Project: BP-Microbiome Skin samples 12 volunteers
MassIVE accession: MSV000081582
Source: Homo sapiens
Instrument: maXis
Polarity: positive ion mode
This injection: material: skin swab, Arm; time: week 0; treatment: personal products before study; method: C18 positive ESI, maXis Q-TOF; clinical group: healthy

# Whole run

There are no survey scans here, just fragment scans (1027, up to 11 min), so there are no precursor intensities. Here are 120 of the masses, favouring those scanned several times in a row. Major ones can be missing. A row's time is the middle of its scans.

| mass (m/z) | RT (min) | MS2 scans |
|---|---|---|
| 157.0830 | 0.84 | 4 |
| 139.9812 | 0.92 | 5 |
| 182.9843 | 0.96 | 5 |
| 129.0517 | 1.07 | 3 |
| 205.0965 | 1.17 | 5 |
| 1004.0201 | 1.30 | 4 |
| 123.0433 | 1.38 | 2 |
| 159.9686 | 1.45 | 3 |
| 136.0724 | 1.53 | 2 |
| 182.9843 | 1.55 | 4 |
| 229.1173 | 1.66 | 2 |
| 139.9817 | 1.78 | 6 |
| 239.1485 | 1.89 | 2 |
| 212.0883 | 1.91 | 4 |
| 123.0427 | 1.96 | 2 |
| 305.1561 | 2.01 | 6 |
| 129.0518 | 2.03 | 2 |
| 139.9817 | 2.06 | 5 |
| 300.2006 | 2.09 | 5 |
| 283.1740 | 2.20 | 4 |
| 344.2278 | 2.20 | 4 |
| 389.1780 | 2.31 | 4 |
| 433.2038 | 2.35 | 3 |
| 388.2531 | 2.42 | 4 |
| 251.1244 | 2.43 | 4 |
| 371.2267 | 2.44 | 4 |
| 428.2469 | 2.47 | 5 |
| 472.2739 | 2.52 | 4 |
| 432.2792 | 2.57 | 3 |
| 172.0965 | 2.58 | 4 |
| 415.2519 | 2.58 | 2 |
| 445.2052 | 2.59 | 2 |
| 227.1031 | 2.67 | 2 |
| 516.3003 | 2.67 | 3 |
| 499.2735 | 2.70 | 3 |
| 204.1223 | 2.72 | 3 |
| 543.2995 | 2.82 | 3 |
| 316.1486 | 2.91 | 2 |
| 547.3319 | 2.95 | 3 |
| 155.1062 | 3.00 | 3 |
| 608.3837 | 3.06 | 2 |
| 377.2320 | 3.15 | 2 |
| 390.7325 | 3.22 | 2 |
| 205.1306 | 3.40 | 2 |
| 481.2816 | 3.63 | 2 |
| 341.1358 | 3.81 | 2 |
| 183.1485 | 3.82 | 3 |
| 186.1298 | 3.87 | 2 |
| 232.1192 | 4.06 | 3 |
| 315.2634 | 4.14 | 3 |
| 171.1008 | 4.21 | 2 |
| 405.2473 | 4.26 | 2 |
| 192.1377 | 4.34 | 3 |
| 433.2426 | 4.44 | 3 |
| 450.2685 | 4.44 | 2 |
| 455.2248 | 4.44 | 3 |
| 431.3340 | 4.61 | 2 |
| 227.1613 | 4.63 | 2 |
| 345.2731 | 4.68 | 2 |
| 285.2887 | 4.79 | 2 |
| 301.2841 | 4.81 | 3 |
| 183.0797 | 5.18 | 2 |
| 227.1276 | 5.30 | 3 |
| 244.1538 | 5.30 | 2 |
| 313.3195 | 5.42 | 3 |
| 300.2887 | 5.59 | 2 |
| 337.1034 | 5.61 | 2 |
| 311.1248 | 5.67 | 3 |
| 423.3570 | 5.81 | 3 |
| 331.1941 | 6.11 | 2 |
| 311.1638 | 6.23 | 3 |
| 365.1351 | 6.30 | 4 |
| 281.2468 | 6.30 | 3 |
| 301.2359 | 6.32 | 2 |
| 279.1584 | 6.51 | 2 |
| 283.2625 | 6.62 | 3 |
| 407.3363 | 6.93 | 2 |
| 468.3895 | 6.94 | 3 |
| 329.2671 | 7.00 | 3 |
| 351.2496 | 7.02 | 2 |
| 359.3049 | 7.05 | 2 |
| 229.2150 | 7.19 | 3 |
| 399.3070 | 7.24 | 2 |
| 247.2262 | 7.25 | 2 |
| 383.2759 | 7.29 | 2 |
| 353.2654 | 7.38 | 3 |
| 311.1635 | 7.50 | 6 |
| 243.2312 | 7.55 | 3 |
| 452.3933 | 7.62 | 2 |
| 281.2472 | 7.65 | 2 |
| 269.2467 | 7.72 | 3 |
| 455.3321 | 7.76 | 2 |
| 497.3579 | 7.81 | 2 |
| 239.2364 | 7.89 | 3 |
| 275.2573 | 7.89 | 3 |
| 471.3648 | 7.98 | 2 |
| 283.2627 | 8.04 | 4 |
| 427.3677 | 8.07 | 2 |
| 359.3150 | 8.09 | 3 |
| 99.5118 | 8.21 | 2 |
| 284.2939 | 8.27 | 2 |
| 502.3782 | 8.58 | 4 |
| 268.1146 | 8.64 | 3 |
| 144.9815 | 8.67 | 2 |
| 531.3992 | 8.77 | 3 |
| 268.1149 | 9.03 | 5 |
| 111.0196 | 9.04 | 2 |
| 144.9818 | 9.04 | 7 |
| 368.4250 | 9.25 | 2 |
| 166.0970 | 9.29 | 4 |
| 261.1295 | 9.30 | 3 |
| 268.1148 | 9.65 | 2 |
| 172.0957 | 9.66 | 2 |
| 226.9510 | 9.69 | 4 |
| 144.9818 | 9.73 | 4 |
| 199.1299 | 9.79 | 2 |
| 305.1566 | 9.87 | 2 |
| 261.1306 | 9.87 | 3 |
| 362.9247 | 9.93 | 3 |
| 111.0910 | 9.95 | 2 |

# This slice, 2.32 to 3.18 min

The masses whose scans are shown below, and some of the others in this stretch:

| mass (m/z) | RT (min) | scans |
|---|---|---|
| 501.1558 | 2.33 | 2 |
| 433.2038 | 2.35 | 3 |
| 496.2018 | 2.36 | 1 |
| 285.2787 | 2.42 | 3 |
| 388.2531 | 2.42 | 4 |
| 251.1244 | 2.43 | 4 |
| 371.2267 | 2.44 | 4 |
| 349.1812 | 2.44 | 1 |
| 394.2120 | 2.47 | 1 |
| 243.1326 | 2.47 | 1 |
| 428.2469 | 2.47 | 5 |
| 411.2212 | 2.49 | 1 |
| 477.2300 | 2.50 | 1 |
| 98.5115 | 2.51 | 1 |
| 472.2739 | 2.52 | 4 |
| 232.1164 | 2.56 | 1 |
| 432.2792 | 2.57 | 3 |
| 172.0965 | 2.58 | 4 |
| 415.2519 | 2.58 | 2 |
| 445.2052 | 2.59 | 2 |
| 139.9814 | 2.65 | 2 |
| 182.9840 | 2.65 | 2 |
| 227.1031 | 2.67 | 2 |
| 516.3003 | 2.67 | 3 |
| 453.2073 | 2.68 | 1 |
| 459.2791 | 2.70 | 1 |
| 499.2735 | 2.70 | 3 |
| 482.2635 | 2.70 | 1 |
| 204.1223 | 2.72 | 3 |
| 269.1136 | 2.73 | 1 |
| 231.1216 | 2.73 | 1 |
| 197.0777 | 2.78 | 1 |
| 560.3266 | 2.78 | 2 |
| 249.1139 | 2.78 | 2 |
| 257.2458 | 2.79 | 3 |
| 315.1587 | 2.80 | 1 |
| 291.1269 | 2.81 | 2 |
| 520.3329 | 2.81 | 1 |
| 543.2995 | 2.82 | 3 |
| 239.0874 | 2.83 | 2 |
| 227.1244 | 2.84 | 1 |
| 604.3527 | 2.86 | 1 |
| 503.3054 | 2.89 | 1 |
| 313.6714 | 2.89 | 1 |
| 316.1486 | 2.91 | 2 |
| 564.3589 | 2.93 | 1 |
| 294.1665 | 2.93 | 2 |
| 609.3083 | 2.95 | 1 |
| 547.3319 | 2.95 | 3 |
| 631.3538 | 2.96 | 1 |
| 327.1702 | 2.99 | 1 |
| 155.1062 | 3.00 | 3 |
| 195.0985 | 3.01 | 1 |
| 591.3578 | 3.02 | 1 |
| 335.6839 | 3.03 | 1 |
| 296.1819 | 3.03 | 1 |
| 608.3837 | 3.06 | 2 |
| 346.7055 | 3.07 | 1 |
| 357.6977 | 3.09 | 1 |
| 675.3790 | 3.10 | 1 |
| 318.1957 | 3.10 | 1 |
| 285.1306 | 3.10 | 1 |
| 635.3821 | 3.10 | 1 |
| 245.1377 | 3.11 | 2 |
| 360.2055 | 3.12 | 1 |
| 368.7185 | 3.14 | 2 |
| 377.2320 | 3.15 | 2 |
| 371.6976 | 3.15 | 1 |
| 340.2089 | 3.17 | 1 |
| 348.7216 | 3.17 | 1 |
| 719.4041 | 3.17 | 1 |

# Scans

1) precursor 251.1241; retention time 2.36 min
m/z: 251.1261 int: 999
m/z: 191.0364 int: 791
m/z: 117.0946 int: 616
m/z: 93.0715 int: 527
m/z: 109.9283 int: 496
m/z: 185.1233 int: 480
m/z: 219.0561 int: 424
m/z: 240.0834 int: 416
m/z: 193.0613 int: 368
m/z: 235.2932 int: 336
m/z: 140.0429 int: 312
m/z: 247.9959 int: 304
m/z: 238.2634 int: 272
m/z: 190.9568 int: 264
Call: Ion formula probably C12H20NaO4+. A better scan would help confirm this. Some main peaks are unassigned, so the spectrum may be mixed.

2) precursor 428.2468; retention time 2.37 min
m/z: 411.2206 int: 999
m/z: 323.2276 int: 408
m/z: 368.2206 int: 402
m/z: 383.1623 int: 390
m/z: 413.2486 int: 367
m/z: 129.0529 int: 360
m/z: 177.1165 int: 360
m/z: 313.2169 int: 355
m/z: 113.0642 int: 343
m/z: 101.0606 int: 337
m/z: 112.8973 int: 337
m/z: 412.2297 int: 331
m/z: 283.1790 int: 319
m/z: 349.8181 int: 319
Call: Losses from the precursor: NH3 to 411.2206. Small ions: 101.0606 C5H9O2+.

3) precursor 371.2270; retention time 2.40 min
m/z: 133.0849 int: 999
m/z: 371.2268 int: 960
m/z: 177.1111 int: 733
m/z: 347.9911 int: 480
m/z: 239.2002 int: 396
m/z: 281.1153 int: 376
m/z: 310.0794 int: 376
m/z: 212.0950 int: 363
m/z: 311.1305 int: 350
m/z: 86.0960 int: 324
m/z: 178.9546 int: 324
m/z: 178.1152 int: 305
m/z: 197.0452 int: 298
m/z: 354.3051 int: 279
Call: Small ions: 86.0960 C5H12N+. Possible markers: 86.0960 (leucine or isoleucine immonium).

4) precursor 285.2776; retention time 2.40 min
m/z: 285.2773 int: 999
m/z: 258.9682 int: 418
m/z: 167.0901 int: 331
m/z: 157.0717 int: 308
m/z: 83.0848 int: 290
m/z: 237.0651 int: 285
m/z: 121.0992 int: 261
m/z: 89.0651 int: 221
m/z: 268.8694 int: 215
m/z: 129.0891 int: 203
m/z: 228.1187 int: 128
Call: The ion is C18H37O2+. A better scan would help confirm this.

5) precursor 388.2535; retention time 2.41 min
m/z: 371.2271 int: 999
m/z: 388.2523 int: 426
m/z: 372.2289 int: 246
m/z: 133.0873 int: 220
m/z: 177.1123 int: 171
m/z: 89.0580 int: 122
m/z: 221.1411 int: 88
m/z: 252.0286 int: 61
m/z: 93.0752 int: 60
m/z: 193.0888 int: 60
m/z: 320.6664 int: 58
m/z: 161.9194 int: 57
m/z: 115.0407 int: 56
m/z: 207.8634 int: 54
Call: Ion formula probably C16H38NO9+. A better scan would help confirm this. Confidence 0.74.
Peak formulas, by exact mass:
- m/z 177.1123 C8H17O4+
- m/z 371.2271 C16H35O9+ (loss of NH3)
- m/z 388.2523 C16H38NO9+ precursor

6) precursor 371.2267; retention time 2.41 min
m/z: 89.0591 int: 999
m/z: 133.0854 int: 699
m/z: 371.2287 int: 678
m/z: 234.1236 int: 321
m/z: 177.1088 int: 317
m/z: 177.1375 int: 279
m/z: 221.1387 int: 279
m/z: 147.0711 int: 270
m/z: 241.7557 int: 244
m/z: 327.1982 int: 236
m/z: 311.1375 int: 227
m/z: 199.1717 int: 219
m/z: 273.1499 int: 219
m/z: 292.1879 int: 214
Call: Ion formula probably C16H35O9+. Some main peaks are unassigned, so the spectrum may be mixed.

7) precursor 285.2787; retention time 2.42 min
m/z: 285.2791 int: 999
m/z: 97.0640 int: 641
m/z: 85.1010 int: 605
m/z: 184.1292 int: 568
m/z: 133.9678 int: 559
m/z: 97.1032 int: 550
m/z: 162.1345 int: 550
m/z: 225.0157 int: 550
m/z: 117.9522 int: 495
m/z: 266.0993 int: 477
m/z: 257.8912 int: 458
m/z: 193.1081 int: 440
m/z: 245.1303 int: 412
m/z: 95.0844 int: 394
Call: Ion C18H37O2+, likely [M+H]+ of C18H36O2; structure open. Some main peaks are unassigned, so the spectrum may be mixed.

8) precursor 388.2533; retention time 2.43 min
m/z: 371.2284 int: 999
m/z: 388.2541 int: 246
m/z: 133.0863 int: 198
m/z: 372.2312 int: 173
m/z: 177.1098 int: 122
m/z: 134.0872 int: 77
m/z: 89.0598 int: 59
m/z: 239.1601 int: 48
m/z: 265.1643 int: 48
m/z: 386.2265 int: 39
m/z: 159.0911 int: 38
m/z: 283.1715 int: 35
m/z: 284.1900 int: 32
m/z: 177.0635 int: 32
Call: [M+NH4]+ of C16H34O9, probably Octaethylene glycol, OCCOCCOCCOCCOCCOCCOCCOCCO. A better scan would help confirm this. Confidence 0.78.
Ranked candidates for C16H34O9 [M+NH4]+:
- 0.78 Octaethylene glycol, OCCOCCOCCOCCOCCOCCOCCOCCO
- 0.22 not listed
Peak formulas, by exact mass:
- m/z 89.0598 C4H9O2+ (piece *CCOCCO)
- m/z 133.0863 C6H13O3+ (piece *CCOCCOCCO)
- m/z 371.2284 C16H35O9+ (loss of NH3)
- m/z 388.2541 C16H38NO9+ precursor

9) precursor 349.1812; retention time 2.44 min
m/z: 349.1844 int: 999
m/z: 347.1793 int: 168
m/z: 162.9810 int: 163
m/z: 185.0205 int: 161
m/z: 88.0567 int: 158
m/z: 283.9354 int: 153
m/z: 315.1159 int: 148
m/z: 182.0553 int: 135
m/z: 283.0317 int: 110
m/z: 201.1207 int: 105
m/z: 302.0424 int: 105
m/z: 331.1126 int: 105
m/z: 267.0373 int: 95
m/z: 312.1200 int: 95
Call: Ion formula probably C14H30NaO8+. Another ion of the same compound would help confirm this.

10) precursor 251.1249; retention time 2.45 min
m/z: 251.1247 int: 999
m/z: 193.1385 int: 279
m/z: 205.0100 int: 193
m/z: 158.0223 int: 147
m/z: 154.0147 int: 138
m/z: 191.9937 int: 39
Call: Ion formula probably C12H20NaO4+. A better scan would help confirm this.

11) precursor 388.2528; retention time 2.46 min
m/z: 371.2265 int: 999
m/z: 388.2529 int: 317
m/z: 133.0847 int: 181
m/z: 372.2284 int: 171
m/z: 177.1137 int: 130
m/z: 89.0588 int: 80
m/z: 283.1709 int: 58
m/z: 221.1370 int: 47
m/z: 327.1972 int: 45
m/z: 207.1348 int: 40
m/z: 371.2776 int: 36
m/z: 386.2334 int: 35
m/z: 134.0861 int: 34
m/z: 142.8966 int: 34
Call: [M+NH4]+ of C16H34O9, probably Octaethylene glycol, OCCOCCOCCOCCOCCOCCOCCOCCO. A better scan would help confirm this. Confidence 0.78.
Ranked candidates for C16H34O9 [M+NH4]+:
- 0.78 Octaethylene glycol, OCCOCCOCCOCCOCCOCCOCCOCCO
- 0.22 not listed
Peak formulas, by exact mass:
- m/z 89.0588 C4H9O2+ (piece *CCOCCO)
- m/z 133.0847 C6H13O3+ (piece *CCOCCOCCO)
- m/z 371.2265 C16H35O9+ (loss of NH3)
- m/z 388.2529 C16H38NO9+ precursor

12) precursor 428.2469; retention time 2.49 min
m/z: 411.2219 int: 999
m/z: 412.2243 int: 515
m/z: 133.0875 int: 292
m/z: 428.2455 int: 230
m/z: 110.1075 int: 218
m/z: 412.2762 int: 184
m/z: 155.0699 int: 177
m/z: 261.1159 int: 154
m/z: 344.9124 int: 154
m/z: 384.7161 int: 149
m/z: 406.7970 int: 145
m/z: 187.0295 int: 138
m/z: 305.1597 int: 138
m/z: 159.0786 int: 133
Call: Candidate ion formulas, none certain: C22H38NO5S+ 0.28. Losses from the precursor: NH3 to 411.2219.

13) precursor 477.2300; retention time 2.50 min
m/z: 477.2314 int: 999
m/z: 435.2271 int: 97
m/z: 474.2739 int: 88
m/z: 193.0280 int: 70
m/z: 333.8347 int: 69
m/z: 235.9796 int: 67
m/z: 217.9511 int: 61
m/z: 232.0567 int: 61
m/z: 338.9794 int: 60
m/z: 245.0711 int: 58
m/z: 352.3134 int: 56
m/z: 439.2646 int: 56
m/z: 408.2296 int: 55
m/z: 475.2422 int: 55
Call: Ion formula probably C20H38NaO11+. Another ion of the same compound would help confirm this.

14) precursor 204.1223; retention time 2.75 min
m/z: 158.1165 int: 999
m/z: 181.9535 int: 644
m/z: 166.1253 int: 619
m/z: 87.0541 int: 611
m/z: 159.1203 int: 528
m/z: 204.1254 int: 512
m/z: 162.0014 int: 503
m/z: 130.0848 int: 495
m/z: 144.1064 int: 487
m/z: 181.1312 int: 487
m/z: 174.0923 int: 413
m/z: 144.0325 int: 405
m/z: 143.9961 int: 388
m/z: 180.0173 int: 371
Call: Losses from the precursor: CH2O2 to 158.1165.

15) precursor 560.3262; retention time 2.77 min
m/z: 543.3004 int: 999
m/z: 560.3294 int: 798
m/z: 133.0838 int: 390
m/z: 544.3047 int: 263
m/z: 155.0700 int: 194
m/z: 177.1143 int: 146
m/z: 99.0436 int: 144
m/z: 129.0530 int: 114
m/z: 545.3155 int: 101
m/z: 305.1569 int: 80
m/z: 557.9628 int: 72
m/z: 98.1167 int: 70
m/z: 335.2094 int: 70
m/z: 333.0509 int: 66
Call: Ion C24H50NO13+, likely [M+NH4]+ of C24H46O13; structure open. A better scan would help confirm this. Confidence 0.91.
Peak formulas, by exact mass:
- m/z 99.0436 C5H7O2+
- m/z 129.0530 C6H9O3+
- m/z 155.0700 C8H11O3+
- m/z 305.1569 C14H25O7+
- m/z 543.3004 C24H47O13+ (loss of NH3)
- m/z 560.3294 C24H50NO13+ precursor

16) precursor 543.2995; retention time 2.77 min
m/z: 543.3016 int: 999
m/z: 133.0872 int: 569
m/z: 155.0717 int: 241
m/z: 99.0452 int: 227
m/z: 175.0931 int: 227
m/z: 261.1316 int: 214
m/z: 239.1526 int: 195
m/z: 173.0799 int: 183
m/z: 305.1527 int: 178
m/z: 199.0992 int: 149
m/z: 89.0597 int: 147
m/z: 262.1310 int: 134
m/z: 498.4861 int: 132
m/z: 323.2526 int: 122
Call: Elutes with scan 15, and the two masses fit one molecule, C24H46O13, as [M+NH4]+ there and [M+H]+ here. That would make the ion C24H47O13+.

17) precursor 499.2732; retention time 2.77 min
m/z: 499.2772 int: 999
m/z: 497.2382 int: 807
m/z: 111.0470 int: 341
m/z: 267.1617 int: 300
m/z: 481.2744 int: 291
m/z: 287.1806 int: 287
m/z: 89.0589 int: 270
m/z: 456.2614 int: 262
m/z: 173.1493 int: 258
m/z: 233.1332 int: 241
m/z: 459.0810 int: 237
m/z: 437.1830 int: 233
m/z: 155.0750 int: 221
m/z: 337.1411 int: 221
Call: Ion formula probably C22H43O12+. Another ion of the same compound would help confirm this. Some main peaks are unassigned, so the spectrum may be mixed.

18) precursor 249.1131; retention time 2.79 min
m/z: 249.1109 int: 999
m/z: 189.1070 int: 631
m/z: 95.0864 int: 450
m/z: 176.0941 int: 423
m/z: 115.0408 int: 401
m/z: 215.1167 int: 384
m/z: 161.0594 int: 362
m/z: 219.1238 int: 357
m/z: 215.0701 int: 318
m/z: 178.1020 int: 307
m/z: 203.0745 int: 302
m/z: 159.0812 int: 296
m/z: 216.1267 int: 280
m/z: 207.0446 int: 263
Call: The ion is C14H17O4+. A better scan would help confirm this. Some main peaks are unassigned, so the spectrum may be mixed.

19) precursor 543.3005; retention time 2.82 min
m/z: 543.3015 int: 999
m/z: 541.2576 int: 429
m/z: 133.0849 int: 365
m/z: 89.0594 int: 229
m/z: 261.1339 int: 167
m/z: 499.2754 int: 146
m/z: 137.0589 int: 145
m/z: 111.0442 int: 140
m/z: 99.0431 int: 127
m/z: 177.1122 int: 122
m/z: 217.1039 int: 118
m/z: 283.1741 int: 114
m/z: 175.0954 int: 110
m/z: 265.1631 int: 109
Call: Elutes with scan 15, and together they fit one molecule, C24H46O13, as [M+NH4]+ there and [M+H]+ here. The ion is then C24H47O13+.
Peak formulas, by exact mass:
- m/z 89.0594 C4H9O2+
- m/z 99.0431 C5H7O2+
- m/z 111.0442 C6H7O2+
- m/z 133.0849 C6H13O3+
- m/z 137.0589 C8H9O2+
- m/z 175.0954 C8H15O4+
- m/z 177.1122 C8H17O4+
- m/z 261.1339 C12H21O6+
- m/z 265.1631 C12H25O6+
- m/z 283.1741 C12H27O7+
- m/z 499.2754 C22H43O12+ (loss of C2H4O)
- m/z 543.3015 C24H47O13+ precursor

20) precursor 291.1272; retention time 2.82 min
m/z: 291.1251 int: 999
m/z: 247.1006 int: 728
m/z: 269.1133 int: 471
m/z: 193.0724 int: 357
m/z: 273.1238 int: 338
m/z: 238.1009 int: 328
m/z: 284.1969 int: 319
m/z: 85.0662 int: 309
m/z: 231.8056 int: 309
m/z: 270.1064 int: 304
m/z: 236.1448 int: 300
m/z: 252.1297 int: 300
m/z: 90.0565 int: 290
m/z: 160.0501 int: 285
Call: Small ions: 85.0662 C5H9O+.

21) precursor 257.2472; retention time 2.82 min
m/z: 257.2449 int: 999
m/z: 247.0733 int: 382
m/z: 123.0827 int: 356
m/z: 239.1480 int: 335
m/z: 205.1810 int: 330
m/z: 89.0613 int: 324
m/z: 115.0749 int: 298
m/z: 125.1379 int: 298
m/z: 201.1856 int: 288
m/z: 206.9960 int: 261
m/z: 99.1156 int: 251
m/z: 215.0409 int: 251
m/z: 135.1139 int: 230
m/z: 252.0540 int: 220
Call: Ion C16H33O2+, likely [M+H]+ of C16H32O2; structure open. Some main peaks are unassigned, so the spectrum may be mixed.

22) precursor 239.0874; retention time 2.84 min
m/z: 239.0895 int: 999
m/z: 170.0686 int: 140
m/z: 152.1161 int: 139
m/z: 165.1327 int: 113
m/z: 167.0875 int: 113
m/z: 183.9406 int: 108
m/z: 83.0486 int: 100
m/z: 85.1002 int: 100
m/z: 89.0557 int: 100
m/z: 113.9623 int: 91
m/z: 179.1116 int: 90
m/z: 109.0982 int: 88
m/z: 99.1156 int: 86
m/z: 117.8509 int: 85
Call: Ion formula probably C10H16NaO5+. Another ion of the same compound would help confirm this.

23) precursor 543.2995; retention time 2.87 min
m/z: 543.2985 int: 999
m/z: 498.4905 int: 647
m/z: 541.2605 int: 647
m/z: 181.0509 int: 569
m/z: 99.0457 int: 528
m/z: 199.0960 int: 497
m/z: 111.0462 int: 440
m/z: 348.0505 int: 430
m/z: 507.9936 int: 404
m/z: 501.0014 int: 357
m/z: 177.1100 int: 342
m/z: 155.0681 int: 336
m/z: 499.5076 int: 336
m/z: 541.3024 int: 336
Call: Comes out with scan 15, and the two masses fit one molecule, C24H46O13, as [M+NH4]+ there and [M+H]+ here. The ion is then C24H47O13+.

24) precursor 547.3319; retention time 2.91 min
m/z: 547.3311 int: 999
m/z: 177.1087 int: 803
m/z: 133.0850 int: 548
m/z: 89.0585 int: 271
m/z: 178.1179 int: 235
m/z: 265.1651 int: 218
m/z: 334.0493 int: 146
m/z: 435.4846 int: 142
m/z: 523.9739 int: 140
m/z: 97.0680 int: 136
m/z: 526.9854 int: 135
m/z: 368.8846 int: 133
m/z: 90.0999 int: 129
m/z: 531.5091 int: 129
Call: Ion formula probably C24H51O13+. Some main peaks are unassigned, so the spectrum may be mixed.

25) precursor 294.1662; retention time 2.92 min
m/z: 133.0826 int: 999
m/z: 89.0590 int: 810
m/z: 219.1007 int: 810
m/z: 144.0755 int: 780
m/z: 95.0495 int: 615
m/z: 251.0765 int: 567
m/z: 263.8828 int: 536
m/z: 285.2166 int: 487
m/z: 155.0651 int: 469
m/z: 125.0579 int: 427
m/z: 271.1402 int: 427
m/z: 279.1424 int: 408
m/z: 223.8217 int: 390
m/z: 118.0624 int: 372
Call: Ion formula probably C14H25NNaO4+. Another ion of the same compound would help confirm this.

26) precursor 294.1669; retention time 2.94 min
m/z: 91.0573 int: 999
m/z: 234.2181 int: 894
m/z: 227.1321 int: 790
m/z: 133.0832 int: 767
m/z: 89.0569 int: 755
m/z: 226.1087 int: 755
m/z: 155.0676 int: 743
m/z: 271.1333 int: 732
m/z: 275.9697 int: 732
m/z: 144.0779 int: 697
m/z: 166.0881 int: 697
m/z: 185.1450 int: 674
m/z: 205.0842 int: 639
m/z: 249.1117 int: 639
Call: Ion formula probably C14H25NNaO4+. Another ion of the same compound would help confirm this. Some main peaks are unassigned, so the spectrum may be mixed.

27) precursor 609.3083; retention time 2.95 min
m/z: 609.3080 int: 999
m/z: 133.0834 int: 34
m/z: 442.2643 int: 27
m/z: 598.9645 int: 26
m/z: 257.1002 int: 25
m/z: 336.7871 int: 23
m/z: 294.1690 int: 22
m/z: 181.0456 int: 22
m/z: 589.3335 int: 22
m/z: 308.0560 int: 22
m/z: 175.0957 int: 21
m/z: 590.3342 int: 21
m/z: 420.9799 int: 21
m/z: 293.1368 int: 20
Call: Ion formula probably C26H50NaO14+. Another ion of the same compound would help confirm this.

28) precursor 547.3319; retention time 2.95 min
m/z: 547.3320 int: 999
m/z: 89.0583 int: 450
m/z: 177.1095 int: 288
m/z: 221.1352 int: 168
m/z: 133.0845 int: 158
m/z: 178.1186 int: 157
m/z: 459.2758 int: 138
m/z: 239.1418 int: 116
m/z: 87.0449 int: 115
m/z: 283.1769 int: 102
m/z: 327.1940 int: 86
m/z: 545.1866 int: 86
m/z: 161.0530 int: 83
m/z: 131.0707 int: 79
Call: [M+H]+ of C24H50O13; best candidate, uncertain: dodecaethylene glycol, OCCOCCOCCOCCOCCOCCOCCOCCOCCOCCOCCOCCO.

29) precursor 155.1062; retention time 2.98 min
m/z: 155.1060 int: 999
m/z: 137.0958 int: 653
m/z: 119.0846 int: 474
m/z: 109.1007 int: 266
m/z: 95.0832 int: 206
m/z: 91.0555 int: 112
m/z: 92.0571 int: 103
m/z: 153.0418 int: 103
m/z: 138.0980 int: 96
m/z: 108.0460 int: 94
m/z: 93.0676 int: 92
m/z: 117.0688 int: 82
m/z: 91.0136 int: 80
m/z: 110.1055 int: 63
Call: Ion C9H15O2+, likely [M+H]+ of C9H14O2; structure open. Confidence 0.86. Class: Lactones. A better scan would help confirm this.
Ranked candidates for C9H14O2 [M+H]+:
- 0.35 Octahydrocoumarin, trans-(-)-, O=C1CCC2CCCCC2O1
- 0.04 5-pent-4-enyloxolan-2-one, C=CCCCC1CCC(=O)O1
- 0.04 5-methyl-1-oxaspiro[3.5]nonan-2-one, CC1CCCCC12CC(=O)O2
- 0.57 not listed
Peak formulas, by exact mass:
- m/z 91.0555 C7H7+
- m/z 109.1007 C8H13+ (loss of CH2O2)
- m/z 119.0846 C9H11+ (loss of 2 H2O)
- m/z 137.0958 C9H13O+ (loss of H2O)
- m/z 155.1060 C9H15O2+ precursor

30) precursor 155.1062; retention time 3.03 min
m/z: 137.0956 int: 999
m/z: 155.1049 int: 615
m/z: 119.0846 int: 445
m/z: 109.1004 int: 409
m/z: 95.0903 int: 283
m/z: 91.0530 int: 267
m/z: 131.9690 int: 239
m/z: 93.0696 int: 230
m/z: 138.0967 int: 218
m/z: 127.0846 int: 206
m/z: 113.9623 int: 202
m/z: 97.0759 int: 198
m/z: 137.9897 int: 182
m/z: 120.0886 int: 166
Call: Ion C9H15O2+, likely [M+H]+ of C9H14O2; structure open. Confidence 0.88.
Ranked candidates for C9H14O2 [M+H]+:
- 0.05 5-pent-4-enyloxolan-2-one, C=CCCCC1CCC(=O)O1
- 0.05 Octahydrocoumarin, trans-(-)-, O=C1CCC2CCCCC2O1
- 0.04 6-but-3-enyloxan-2-one, C=CCCC1CCCC(=O)O1
- 0.86 not listed
Peak formulas, by exact mass:
- m/z 91.0530 C7H7+
- m/z 93.0696 C7H9+ (loss of C2H6O2)
- m/z 109.1004 C8H13+ (loss of CH2O2)
- m/z 119.0846 C9H11+ (loss of 2 H2O)
- m/z 137.0956 C9H13O+ (loss of H2O)
- m/z 155.1049 C9H15O2+ precursor

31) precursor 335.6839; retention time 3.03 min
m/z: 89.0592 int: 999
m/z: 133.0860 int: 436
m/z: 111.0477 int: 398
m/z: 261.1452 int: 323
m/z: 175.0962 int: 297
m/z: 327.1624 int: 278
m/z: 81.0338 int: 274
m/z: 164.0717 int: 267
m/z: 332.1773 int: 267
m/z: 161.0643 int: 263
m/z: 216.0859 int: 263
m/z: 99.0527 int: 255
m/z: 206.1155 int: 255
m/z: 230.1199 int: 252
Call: Small ions: 89.0592 C4H9O2+. Possible markers: 89.0592 (polyethylene glycol unit).

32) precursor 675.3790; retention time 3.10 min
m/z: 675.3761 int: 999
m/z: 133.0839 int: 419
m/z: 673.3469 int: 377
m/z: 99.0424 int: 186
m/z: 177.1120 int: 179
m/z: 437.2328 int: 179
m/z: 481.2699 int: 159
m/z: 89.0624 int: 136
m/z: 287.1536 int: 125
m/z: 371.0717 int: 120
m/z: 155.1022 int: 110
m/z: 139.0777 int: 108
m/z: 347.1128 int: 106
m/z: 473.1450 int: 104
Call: Ion formula probably C30H59O16+. Another ion of the same compound would help confirm this.

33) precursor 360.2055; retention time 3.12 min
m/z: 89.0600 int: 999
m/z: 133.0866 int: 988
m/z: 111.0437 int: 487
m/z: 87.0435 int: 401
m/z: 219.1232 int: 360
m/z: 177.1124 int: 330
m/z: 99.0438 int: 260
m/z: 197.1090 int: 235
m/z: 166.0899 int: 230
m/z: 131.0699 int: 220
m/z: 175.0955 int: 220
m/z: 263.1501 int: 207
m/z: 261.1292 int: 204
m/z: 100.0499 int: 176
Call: Small ions: 89.0600 C4H9O2+, 87.0435 C4H7O2+. Possible markers: 89.0600 (polyethylene glycol unit).

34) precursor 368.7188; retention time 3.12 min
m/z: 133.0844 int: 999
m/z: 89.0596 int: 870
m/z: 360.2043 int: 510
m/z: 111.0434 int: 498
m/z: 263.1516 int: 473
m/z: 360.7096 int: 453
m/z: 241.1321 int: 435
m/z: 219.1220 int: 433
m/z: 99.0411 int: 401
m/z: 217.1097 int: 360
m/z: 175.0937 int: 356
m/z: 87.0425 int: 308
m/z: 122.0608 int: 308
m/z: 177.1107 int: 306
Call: Small ions: 89.0596 C4H9O2+, 87.0425 C4H7O2+. Possible markers: 89.0596 (polyethylene glycol unit).

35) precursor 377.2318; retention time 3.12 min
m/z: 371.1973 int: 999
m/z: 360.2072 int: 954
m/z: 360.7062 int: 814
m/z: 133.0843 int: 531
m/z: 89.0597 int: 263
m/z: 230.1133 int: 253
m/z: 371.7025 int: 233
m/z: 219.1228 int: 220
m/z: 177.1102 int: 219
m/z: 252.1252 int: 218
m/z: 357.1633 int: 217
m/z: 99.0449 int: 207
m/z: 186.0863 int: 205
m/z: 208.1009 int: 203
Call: Losses from the precursor: NH3 to 360.2072. Small ions: 99.0449 C5H7O2+, 89.0597 C4H9O2+. Possible markers: 89.0597 (polyethylene glycol unit).

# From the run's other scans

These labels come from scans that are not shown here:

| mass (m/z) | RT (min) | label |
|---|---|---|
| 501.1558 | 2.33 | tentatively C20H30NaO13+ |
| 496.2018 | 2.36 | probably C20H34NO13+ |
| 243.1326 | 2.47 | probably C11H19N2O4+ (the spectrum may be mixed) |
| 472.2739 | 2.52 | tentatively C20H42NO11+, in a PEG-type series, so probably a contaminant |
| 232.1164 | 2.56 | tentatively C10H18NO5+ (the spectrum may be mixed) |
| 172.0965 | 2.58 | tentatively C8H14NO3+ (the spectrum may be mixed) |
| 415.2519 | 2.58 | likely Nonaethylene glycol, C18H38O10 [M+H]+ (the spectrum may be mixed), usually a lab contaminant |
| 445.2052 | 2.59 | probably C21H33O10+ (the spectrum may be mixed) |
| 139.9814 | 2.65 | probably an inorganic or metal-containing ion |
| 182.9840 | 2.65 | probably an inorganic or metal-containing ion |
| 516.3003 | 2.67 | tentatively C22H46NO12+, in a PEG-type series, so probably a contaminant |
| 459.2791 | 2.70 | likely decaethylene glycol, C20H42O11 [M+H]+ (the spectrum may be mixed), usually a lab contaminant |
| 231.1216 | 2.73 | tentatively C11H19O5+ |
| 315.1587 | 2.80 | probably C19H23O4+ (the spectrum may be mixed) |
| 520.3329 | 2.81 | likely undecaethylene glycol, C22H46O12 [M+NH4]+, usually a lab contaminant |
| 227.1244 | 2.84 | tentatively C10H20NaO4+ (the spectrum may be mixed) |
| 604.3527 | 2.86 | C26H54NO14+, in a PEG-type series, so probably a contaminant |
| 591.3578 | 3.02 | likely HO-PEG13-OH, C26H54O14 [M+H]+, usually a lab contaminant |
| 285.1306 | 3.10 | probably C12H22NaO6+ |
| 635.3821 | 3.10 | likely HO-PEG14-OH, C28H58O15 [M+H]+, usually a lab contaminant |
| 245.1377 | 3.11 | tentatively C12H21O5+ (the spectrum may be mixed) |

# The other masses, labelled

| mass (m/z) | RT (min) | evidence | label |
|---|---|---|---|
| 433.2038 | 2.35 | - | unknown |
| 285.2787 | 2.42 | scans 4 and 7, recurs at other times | probably C18H36O2 [M+H]+ (the spectrum may be mixed) (perhaps background, or a peak's tail) |
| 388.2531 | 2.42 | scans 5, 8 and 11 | likely Octaethylene glycol, C16H34O9 [M+NH4]+, usually a lab contaminant |
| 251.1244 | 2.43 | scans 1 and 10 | tentatively C12H20NaO4+ (the spectrum may be mixed) |
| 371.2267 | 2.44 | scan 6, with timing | probably [M+H]+ of the molecule that gives 388.2531 (likely Octaethylene glycol), usually a lab contaminant |
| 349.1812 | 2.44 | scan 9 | tentatively C14H30NaO8+ |
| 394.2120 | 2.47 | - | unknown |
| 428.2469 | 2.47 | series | probably a PEG-type polymer or detergent, one of a series 44.026 Da apart in neutral mass |
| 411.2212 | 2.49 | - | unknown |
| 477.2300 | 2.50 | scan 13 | tentatively C20H38NaO11+ |
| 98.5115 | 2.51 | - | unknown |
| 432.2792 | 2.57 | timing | probably [M+NH4]+ of the molecule that gives 415.2519 (likely Nonaethylene glycol), usually a lab contaminant |
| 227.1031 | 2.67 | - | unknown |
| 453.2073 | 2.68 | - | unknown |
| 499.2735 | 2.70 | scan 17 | tentatively C22H43O12+ (the spectrum may be mixed) |
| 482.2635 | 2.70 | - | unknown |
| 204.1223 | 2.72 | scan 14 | unknown |
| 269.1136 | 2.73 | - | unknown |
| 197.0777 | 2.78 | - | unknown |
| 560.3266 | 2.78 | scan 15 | probably C24H46O13 [M+NH4]+, in a PEG-type series, so probably a contaminant |
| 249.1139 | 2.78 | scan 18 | probably C14H17O4+ (the spectrum may be mixed) |
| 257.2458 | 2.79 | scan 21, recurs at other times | probably C16H32O2 [M+H]+ (the spectrum may be mixed) (perhaps background, or a peak's tail) |
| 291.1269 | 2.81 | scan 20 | unknown |
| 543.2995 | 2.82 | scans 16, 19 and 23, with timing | probably [M+H]+ of the molecule that gives 560.3266 (C24H46O13), in a PEG-type series, so probably a contaminant |
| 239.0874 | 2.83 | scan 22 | tentatively C10H16NaO5+ |
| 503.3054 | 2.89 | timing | probably [M+H]+ of the molecule that gives 520.3329 (likely undecaethylene glycol), usually a lab contaminant |
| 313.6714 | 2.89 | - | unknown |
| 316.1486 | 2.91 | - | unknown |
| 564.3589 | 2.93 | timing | probably [M+NH4]+ of the molecule that gives 547.3319 (tentatively dodecaethylene glycol), usually a lab contaminant |
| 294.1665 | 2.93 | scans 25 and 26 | tentatively C14H25NNaO4+ |
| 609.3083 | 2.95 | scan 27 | tentatively C26H50NaO14+ |
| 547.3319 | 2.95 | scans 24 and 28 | tentatively dodecaethylene glycol, C24H50O13 [M+H]+, usually a lab contaminant |
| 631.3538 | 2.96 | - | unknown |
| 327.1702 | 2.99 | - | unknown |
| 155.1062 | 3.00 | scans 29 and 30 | probably C9H14O2 [M+H]+ |
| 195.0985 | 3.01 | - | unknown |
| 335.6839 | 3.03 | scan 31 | unknown |
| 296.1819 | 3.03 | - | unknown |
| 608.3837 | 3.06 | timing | probably [M+NH4]+ of the molecule that gives 591.3578 (likely HO-PEG13-OH), usually a lab contaminant |
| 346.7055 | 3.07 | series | probably a PEG-type polymer or detergent, one of a series 44.026 Da apart in neutral mass |
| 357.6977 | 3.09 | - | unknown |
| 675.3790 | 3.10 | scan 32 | tentatively C30H59O16+ |
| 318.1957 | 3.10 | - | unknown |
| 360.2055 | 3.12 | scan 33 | unknown |
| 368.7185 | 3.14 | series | probably a PEG-type polymer or detergent, one of a series 44.026 Da apart in neutral mass |
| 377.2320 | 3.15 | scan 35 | unknown |
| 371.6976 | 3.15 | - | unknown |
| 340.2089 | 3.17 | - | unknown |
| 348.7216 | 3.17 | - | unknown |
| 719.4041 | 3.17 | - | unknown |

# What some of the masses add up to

- At 2.42 min, 2 masses probably come from one molecule, likely Octaethylene glycol (C16H34O9), usually a lab contaminant: 388.2531 [M+NH4]+ and 371.2267 [M+H]+.
- At 2.58 min, 2 masses probably come from one molecule, likely Nonaethylene glycol (C18H38O10), usually a lab contaminant: 415.2519 [M+H]+ and 432.2792 [M+NH4]+.
- At 2.78 min, 2 masses probably come from one molecule, C24H46O13, in a PEG-type series, so probably a contaminant: 560.3266 [M+NH4]+ and 543.2995 [M+H]+.
- At 2.81 min, 2 masses probably come from one molecule, likely undecaethylene glycol (C22H46O12), usually a lab contaminant: 520.3329 [M+NH4]+ and 503.3054 [M+H]+.
- At 2.95 min, 2 masses probably come from one molecule, tentatively dodecaethylene glycol (C24H50O13), usually a lab contaminant: 547.3319 [M+H]+ and 564.3589 [M+NH4]+.
- At 3.02 min, 2 masses probably come from one molecule, likely HO-PEG13-OH (C26H54O14), usually a lab contaminant: 591.3578 [M+H]+ and 608.3837 [M+NH4]+.